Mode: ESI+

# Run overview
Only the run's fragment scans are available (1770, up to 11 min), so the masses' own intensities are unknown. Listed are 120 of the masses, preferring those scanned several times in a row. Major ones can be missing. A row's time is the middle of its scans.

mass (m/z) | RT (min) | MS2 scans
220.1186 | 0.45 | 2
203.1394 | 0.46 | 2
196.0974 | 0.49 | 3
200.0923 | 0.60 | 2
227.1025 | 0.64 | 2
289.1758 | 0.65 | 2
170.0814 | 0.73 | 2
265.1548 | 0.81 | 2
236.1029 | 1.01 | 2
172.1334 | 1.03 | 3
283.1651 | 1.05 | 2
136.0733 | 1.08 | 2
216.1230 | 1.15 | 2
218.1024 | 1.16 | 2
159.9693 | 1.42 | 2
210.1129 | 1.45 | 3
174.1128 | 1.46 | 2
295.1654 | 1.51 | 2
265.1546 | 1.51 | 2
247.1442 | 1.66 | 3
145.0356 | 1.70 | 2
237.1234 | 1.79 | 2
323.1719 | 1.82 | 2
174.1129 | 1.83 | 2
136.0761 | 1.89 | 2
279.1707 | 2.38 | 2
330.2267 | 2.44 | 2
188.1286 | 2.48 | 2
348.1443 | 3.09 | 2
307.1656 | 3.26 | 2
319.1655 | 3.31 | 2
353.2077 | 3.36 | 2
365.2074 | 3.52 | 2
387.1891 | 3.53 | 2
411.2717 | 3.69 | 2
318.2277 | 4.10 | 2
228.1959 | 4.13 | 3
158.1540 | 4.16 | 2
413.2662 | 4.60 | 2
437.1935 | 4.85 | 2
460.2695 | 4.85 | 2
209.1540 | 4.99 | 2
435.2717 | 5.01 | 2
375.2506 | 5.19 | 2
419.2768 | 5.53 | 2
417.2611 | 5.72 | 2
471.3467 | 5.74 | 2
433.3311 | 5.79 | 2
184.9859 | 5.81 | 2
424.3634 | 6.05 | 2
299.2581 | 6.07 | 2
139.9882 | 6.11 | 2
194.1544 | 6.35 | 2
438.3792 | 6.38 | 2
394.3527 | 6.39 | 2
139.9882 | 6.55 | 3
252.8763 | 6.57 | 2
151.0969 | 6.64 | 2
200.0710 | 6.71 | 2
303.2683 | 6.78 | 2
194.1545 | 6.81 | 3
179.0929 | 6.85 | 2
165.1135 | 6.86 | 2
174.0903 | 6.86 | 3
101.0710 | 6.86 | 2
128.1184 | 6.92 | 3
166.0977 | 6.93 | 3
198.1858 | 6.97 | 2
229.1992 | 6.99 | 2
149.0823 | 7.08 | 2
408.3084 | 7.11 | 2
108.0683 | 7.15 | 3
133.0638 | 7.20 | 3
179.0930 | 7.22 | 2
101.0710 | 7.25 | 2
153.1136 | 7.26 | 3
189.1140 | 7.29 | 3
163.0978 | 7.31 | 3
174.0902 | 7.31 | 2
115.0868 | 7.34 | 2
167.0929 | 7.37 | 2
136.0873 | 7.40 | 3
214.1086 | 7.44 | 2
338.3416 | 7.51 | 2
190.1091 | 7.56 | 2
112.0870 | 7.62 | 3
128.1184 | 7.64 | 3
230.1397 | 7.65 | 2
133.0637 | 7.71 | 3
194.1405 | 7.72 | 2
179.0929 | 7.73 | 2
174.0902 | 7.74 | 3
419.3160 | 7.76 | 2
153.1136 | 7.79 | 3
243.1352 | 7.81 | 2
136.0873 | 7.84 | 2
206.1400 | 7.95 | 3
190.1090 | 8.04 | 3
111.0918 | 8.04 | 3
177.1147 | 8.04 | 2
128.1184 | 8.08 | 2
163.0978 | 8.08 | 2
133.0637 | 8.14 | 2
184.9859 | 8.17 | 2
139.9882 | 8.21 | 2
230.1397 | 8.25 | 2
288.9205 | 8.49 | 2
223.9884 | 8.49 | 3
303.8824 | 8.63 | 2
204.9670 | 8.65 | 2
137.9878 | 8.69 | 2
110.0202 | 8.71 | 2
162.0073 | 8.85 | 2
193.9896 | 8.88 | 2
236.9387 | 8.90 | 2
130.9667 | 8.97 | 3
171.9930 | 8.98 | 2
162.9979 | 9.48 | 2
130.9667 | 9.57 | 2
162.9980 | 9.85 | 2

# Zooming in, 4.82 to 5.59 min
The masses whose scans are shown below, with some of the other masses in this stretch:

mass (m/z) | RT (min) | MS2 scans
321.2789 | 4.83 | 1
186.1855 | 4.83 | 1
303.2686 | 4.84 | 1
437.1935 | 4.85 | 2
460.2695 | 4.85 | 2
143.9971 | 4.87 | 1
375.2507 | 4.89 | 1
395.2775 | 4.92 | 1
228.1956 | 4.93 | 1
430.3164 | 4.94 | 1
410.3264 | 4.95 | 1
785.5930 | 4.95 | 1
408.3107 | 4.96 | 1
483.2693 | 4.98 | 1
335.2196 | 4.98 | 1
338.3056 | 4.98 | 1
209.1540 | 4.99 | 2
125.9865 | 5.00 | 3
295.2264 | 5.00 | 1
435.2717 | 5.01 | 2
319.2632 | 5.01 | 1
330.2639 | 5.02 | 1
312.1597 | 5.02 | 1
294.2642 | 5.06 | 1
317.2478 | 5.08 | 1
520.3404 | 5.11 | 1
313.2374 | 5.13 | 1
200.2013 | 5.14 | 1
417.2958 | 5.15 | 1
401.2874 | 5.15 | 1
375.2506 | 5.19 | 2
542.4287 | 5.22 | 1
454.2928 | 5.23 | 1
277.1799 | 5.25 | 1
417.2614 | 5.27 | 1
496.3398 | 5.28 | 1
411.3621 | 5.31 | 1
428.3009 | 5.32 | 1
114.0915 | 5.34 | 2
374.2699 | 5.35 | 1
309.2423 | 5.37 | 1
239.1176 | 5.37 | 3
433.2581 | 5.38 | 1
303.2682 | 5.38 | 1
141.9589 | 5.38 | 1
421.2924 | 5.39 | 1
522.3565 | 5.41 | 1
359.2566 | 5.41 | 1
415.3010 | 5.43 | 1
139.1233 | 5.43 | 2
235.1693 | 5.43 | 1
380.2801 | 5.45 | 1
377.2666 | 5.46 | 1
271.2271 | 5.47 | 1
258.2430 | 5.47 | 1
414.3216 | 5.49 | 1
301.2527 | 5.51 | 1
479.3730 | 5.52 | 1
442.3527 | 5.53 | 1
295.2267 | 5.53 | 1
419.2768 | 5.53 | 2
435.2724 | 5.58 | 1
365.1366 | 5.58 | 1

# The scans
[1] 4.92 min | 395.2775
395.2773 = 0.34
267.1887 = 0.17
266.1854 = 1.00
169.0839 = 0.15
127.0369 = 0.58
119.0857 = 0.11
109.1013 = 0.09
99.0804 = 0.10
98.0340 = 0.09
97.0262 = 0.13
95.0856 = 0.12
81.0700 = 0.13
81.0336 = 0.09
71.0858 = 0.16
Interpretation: Low-mass fragments fit 119.0857 C9H11+, 99.0804 C6H11O+, 95.0856 C7H11+, 81.0700 C6H9+, 71.0858 C5H11+. Formula: undetermined. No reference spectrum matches.

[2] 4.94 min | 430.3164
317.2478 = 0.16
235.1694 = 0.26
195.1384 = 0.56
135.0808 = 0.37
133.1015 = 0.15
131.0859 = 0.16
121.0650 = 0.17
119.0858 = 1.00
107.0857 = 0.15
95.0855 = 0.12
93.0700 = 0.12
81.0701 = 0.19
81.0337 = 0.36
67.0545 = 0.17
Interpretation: Best ion formula, uncertain: C23H44NO6+. (p = 0.63)

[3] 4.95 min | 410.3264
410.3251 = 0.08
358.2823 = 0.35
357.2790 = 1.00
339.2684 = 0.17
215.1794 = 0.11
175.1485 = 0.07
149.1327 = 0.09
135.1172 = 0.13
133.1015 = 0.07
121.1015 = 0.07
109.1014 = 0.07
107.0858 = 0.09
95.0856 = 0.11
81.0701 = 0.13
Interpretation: Neutral formula C24H40O4 ([M+NH4]+); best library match Deoxycholic acid, SMILES CC(CCC(=O)O)C1CCC2C3CCC4CC(O)CCC4(C)C3CC(O)C12C. Alternative with the same formula: ChenoDeoxyCholic acid (CC(CCC(=O)O)C1CCC2C3C(O)CC4CC(O)CCC4(C)C3CCC12C).

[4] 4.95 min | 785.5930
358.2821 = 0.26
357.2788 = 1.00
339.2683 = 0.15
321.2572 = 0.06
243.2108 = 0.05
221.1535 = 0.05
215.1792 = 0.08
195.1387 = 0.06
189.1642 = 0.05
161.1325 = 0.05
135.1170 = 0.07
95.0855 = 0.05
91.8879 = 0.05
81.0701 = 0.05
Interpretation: Comes out with scan 3, and the two masses fit one molecule, C24H40O4, as [M+NH4]+ there and [2M+H]+ here. The ion is then C48H81O8+.

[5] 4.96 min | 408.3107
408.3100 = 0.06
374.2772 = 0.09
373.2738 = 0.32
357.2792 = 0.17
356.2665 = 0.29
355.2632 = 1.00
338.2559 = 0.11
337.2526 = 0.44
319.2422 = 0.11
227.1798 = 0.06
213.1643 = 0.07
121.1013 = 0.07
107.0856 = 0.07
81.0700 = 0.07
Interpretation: Losses from the precursor: H2O + NH3 to 373.2738. [M+NH4]+ of C24H38O4; a weak lead is 7alpha-hydroxy-3-oxo-5beta-cholan-24-oate, CC(CCC(=O)O)C1CCC2C3C(O)CC4CC(=O)CCC4(C)C3CCC12C or something close to it. (p = 0.69). Likely class: Steroids and steroid derivatives.
Chance of each structure for C24H38O4 [M+NH4]+: 7alpha-hydroxy-3-oxo-5beta-cholan-24-oate, CC(CCC(=O)O)C1CCC2C3C(O)CC4CC(=O)CCC4(C)C3CCC12C (0.42); 12alpha-hydroxy-3-oxo-5beta-cholan-24-oate, CC(CCC(=O)O)C1CCC2C3CCC4CC(=O)CCC4(C)C3CC(O)C12C (0.24); 3beta-Hydroxy-11-oxo-5beta-cholan-24-oic Acid, CC(CCC(=O)O)C1CCC2C3CCC4CC(O)CCC4(C)C3C(=O)CC12C (0.06); CC(CCC(=O)O)C1CCC2C3CC(=O)C4CC(O)CCC4(C)C3CCC12C (0.05); none of these (0.23)

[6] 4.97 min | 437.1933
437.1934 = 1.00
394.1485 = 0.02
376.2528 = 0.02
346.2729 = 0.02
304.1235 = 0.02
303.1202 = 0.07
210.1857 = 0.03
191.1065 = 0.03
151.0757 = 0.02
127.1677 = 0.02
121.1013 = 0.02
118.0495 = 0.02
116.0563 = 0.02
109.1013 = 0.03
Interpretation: Composition C24H30NaO6+; not identified further. This scan alone may not settle the call.

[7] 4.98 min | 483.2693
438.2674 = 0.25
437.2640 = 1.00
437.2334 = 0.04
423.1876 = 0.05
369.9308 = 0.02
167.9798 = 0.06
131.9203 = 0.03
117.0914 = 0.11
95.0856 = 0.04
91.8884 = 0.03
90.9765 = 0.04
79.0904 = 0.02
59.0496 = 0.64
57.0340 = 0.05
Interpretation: Losses from the precursor: CH2O2 to 437.2640. Low-mass fragments fit 117.0914 C6H13O2+, 59.0496 C3H7O+, 57.0340 C3H5O+. Formula: undetermined. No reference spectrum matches.

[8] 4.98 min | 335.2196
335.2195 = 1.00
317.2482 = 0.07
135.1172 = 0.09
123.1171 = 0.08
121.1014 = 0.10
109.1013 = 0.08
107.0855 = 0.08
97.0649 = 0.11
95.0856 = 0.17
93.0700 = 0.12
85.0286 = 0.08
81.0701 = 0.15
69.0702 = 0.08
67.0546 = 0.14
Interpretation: Likely formula C18H32O4 ([M+Na]+, ion C18H32NaO4+). (p = 0.82)

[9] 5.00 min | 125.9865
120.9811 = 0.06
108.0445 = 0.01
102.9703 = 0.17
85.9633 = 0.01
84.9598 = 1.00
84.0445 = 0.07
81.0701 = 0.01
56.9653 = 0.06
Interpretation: Reads as calcium adduct ion (CaC3H4NO2+). (p = 0.65)

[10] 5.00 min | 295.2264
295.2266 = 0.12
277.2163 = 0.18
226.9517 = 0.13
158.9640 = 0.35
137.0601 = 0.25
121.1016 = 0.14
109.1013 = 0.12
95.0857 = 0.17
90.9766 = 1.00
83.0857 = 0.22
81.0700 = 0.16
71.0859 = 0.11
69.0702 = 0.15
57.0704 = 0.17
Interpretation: Losses from the precursor: H2O to 277.2163. Best ion formula, uncertain: C18H31O3+. (p = 0.86)

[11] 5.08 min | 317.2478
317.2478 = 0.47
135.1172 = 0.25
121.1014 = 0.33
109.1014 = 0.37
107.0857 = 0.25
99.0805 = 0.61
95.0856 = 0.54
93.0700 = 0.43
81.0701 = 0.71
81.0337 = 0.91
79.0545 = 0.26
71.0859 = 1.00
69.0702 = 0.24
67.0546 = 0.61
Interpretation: Composition C21H33O2+; not identified further. (p = 0.99).
Chance of each structure for C21H32O2 [M+H]+: CCCCCC(=O)C=CC=CCCCCCCCc1ccco1 (in silico) (0.11); none of these (0.89)

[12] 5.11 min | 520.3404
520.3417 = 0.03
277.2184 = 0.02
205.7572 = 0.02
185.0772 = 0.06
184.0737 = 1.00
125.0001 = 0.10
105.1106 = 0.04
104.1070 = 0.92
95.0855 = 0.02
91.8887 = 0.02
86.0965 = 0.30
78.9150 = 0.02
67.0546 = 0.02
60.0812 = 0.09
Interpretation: Fragments are those of a lysophosphatidylcholine. Mass fits LPC 18:2, C26H50NO7P, as [M+H]+.

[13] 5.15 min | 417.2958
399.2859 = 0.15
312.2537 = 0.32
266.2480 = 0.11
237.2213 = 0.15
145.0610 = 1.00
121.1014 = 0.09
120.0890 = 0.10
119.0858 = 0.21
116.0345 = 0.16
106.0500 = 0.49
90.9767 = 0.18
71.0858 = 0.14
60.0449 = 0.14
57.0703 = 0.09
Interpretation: Likely formula C21H40N2O6 ([M+H]+, ion C21H41N2O6+). (p = 0.96). Likely class: Carboxylic acids and derivatives.
Chance of each structure for C21H40N2O6 [M+H]+: CCCCCCCCCCCCCC(O)CC(=O)NCC(=O)NC(CO)C(=O)O (in silico) (0.15); CC(C)CCCCCCCCCCC(O)CC(=O)NCC(=O)NC(CO)C(=O)O (in silico) (0.06); none of these (0.79)

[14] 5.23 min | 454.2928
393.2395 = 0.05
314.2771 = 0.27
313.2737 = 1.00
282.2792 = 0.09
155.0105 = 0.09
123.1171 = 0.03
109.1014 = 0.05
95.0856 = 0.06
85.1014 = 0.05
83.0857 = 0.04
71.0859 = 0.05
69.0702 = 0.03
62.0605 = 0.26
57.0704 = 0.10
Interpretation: Lipid: LPE 16:0 (C21H44NO7P, [M+H]+). Branching and the place of the chain on the backbone are not determined.

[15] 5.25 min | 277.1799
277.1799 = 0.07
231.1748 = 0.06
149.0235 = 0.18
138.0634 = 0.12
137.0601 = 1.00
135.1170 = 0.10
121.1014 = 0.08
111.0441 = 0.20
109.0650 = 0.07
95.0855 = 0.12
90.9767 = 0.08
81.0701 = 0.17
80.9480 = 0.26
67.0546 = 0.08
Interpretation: Composition C17H25O3+; not identified further. (p = 1.00).
Chance of each structure for C17H24O3 [M+H]+: shogaol, CCCCCC=CC(=O)CCc1ccc(O)c(OC)c1 (0.17); none of these (0.83)

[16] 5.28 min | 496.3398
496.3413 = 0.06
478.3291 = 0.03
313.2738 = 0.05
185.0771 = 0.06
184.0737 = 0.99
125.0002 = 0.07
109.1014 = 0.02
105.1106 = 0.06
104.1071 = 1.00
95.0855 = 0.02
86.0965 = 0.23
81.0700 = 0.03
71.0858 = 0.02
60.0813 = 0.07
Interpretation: [M+H]+ of LPC 16:0, C24H50NO7P (rule-based lipid annotation).

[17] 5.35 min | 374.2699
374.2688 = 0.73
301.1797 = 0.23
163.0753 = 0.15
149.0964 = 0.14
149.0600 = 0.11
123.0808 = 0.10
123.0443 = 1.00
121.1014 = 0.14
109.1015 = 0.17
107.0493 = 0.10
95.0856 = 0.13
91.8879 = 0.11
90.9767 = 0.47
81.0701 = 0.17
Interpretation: Composition C23H36NO3+; not identified further. (p = 1.00)

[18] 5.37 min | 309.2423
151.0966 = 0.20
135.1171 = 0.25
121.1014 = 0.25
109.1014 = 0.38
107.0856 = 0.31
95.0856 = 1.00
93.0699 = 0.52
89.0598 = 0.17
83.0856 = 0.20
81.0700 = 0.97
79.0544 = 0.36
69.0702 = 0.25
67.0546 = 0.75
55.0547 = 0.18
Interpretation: Composition C19H33O3+; not identified further. (p = 1.00).
Chance of each structure for C19H34O4 [M+H-H2O]+: Avocadyne Acetate, C#CCCCCCCCCCCCC(O)CC(O)COC(C)=O (0.11); none of these (0.89)

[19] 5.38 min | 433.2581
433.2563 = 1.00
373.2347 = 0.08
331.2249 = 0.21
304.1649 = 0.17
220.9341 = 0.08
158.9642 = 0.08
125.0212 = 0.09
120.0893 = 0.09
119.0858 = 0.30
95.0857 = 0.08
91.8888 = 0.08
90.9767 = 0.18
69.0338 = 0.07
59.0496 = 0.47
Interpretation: Likely formula C23H38O6 ([M+Na]+, ion C23H38NaO6+). This scan alone may not settle the call. (p = 0.71)

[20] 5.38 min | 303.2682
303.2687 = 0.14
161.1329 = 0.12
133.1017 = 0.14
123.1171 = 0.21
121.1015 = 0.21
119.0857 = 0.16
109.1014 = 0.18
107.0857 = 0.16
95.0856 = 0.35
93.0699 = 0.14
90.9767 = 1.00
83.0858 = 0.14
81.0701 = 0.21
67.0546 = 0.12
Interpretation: Composition C21H35O+; not identified further. (p = 0.99)

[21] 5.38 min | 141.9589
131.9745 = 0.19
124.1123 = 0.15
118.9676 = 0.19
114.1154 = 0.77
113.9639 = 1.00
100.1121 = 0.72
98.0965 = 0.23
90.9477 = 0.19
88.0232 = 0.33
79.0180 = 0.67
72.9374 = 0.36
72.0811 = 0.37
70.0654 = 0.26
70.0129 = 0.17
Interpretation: Losses from the precursor: CO to 113.9639. Formula: undetermined. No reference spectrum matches.

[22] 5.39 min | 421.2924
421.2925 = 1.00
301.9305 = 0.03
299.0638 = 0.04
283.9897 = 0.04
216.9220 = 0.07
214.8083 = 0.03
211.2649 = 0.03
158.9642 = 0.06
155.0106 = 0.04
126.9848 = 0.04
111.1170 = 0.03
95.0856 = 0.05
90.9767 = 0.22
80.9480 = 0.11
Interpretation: Best ion formula, uncertain: C23H42NaO5+. This ion alone may not settle the call.

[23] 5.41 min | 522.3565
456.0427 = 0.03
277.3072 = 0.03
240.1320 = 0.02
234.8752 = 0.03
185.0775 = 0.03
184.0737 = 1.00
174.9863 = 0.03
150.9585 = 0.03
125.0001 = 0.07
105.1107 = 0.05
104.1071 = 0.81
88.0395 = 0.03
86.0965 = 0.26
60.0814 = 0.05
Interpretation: Fragments are those of a lysophosphatidylcholine. Mass fits LPC 18:1, C26H52NO7P, as [M+H]+.

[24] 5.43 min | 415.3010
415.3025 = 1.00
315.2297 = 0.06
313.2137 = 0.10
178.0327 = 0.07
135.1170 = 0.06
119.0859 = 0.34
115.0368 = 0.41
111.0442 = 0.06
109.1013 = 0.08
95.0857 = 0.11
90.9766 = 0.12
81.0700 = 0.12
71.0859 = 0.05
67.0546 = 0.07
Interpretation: Low-mass fragments fit 119.0859 C9H11+, 109.1013 C8H13+, 95.0857 C7H11+, 81.0700 C6H9+, 67.0546 C5H7+. Formula: undetermined. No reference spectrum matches.

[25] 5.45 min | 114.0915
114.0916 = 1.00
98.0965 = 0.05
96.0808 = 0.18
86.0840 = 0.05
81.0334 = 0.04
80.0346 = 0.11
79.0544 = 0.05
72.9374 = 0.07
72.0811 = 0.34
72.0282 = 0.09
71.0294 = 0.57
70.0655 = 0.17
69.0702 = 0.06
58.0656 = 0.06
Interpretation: Losses from the precursor: H2O to 96.0808, C2H2O to 72.0811, CH3NO to 69.0702. Likely formula C6H11NO ([M+H]+, ion C6H12NO+).

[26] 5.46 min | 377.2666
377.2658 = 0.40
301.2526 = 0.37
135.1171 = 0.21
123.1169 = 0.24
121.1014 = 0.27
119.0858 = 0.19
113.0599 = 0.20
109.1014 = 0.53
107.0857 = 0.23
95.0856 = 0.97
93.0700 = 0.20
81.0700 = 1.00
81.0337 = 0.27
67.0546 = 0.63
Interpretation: Tentatively the lipid MG 18:2 (C21H38O4, [M+Na]+). (p = 0.62)

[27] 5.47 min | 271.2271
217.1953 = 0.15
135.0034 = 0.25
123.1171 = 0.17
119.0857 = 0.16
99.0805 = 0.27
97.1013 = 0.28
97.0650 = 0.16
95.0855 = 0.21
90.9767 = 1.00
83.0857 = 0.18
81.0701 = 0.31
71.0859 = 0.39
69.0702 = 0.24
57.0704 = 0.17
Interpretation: Losses from the precursor: 3 H2O to 217.1953. Likely formula C16H30O3 ([M+H]+, ion C16H31O3+). (p = 0.73)

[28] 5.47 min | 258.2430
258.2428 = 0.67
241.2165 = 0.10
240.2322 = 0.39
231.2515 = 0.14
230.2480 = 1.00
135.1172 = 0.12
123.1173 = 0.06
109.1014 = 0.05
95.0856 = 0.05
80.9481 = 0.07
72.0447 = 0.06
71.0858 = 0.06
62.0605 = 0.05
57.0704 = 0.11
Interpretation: Likely formula C15H31NO2 ([M+H]+, ion C15H32NO2+). (p = 0.89).
Chance of each structure for C15H31NO2 [M+H]+: CCCCCCCCCCCCN(C=O)CCO (in silico) (0.20); none of these (0.80)

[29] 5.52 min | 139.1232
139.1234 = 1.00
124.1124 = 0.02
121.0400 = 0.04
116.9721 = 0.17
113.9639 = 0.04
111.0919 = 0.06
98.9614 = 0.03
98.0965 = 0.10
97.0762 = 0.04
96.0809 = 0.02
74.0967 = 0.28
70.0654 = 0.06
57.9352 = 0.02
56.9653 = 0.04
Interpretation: Losses from the precursor: C2H4 to 111.0919, C3H6 to 97.0762. Best ion formula, uncertain: C8H15N2+. This spectrum alone may not be enough to confirm it. (p = 0.78)

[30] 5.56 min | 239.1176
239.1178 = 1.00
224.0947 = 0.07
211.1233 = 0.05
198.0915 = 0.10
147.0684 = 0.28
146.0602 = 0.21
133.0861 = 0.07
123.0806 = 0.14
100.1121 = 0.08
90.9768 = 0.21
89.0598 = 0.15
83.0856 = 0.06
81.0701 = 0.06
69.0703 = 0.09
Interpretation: Losses from the precursor: CO to 211.1233. Best ion formula, uncertain: C15H15N2O+. This scan alone may not settle the call. (p = 0.72)

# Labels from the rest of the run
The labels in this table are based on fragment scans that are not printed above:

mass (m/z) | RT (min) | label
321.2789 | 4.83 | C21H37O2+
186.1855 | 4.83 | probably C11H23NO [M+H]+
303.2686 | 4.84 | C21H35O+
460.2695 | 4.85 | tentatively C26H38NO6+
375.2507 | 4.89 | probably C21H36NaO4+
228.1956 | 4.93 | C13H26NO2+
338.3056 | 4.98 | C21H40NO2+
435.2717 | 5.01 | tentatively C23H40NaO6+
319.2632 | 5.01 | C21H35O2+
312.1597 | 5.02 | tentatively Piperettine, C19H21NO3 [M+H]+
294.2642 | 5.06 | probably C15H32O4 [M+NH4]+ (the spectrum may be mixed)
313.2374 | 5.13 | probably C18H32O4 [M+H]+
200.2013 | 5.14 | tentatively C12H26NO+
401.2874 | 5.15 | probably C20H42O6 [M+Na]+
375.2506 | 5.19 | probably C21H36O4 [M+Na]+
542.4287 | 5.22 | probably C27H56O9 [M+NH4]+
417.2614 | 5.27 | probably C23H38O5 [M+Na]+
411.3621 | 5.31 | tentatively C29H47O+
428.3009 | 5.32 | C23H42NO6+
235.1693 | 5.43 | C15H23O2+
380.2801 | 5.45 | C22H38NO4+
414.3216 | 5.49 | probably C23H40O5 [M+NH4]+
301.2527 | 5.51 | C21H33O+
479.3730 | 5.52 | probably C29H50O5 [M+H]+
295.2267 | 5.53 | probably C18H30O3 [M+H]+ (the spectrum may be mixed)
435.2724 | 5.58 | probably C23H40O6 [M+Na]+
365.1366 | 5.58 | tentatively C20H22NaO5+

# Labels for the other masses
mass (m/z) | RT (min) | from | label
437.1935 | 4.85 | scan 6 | probably C24H30NaO6+
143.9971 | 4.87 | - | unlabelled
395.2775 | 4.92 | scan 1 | unlabelled
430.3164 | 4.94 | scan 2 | tentatively C23H44NO6+
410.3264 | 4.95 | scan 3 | putatively Deoxycholic acid or an isomer, C24H40O4 [M+NH4]+
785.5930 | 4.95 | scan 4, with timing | probably [2M+H]+ of the molecule that gives 410.3264 (putatively Deoxycholic acid or an isomer)
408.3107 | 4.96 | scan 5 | tentatively 7alpha-hydroxy-3-oxo-5beta-cholan-24-oate or an isomer, C24H38O4 [M+NH4]+
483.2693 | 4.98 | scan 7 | unlabelled
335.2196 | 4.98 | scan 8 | probably C18H32O4 [M+Na]+
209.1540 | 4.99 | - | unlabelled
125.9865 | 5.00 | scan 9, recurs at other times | probably a calcium adduct ion (perhaps background, or a peak's tail)
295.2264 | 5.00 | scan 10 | tentatively C18H31O3+
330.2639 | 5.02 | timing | probably [M+NH4]+ of the molecule that gives 335.2196 (C18H32O4)
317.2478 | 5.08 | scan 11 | C21H33O2+
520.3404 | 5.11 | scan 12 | LPC 18:2, C26H50NO7P [M+H]+
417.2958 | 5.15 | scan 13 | probably C21H40N2O6 [M+H]+
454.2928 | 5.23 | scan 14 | LPE 16:0, C21H44NO7P [M+H]+
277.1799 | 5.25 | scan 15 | C17H25O3+
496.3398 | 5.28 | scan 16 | LPC 16:0, C24H50NO7P [M+H]+
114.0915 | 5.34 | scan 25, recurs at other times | probably C6H11NO [M+H]+ (perhaps background, or a peak's tail)
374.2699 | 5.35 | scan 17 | C23H36NO3+
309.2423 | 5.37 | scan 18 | C19H33O3+
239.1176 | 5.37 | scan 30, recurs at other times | tentatively C15H15N2O+ (perhaps background, or a peak's tail)
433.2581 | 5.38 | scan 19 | probably C23H38O6 [M+Na]+
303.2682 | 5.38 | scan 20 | C21H35O+
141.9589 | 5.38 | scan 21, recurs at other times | unlabelled (perhaps background, or a peak's tail)
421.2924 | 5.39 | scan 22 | tentatively C23H42NaO5+
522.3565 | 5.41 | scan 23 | LPC 18:1, C26H52NO7P [M+H]+
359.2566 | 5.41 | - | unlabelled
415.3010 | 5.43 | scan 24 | unlabelled
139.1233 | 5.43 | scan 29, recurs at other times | tentatively C8H15N2+ (perhaps background, or a peak's tail)
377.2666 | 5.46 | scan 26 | tentatively MG 18:2, C21H38O4 [M+Na]+
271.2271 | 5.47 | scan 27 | probably C16H30O3 [M+H]+
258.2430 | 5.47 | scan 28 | probably C15H31NO2 [M+H]+
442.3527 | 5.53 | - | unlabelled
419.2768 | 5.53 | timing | probably [M+Na]+ of the molecule that gives 414.3216 (C23H40O5)

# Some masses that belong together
- At 4.95 min, 2 masses probably come from one molecule, putatively Deoxycholic acid or an isomer (C24H40O4): 410.3264 [M+NH4]+ and 785.5930 [2M+H]+.
- At 4.98 min, 2 masses probably come from one molecule, C18H32O4: 335.2196 [M+Na]+ and 330.2639 [M+NH4]+.
- At 5.49 min, 2 masses probably come from one molecule, C23H40O5: 414.3216 [M+NH4]+ and 419.2768 [M+Na]+.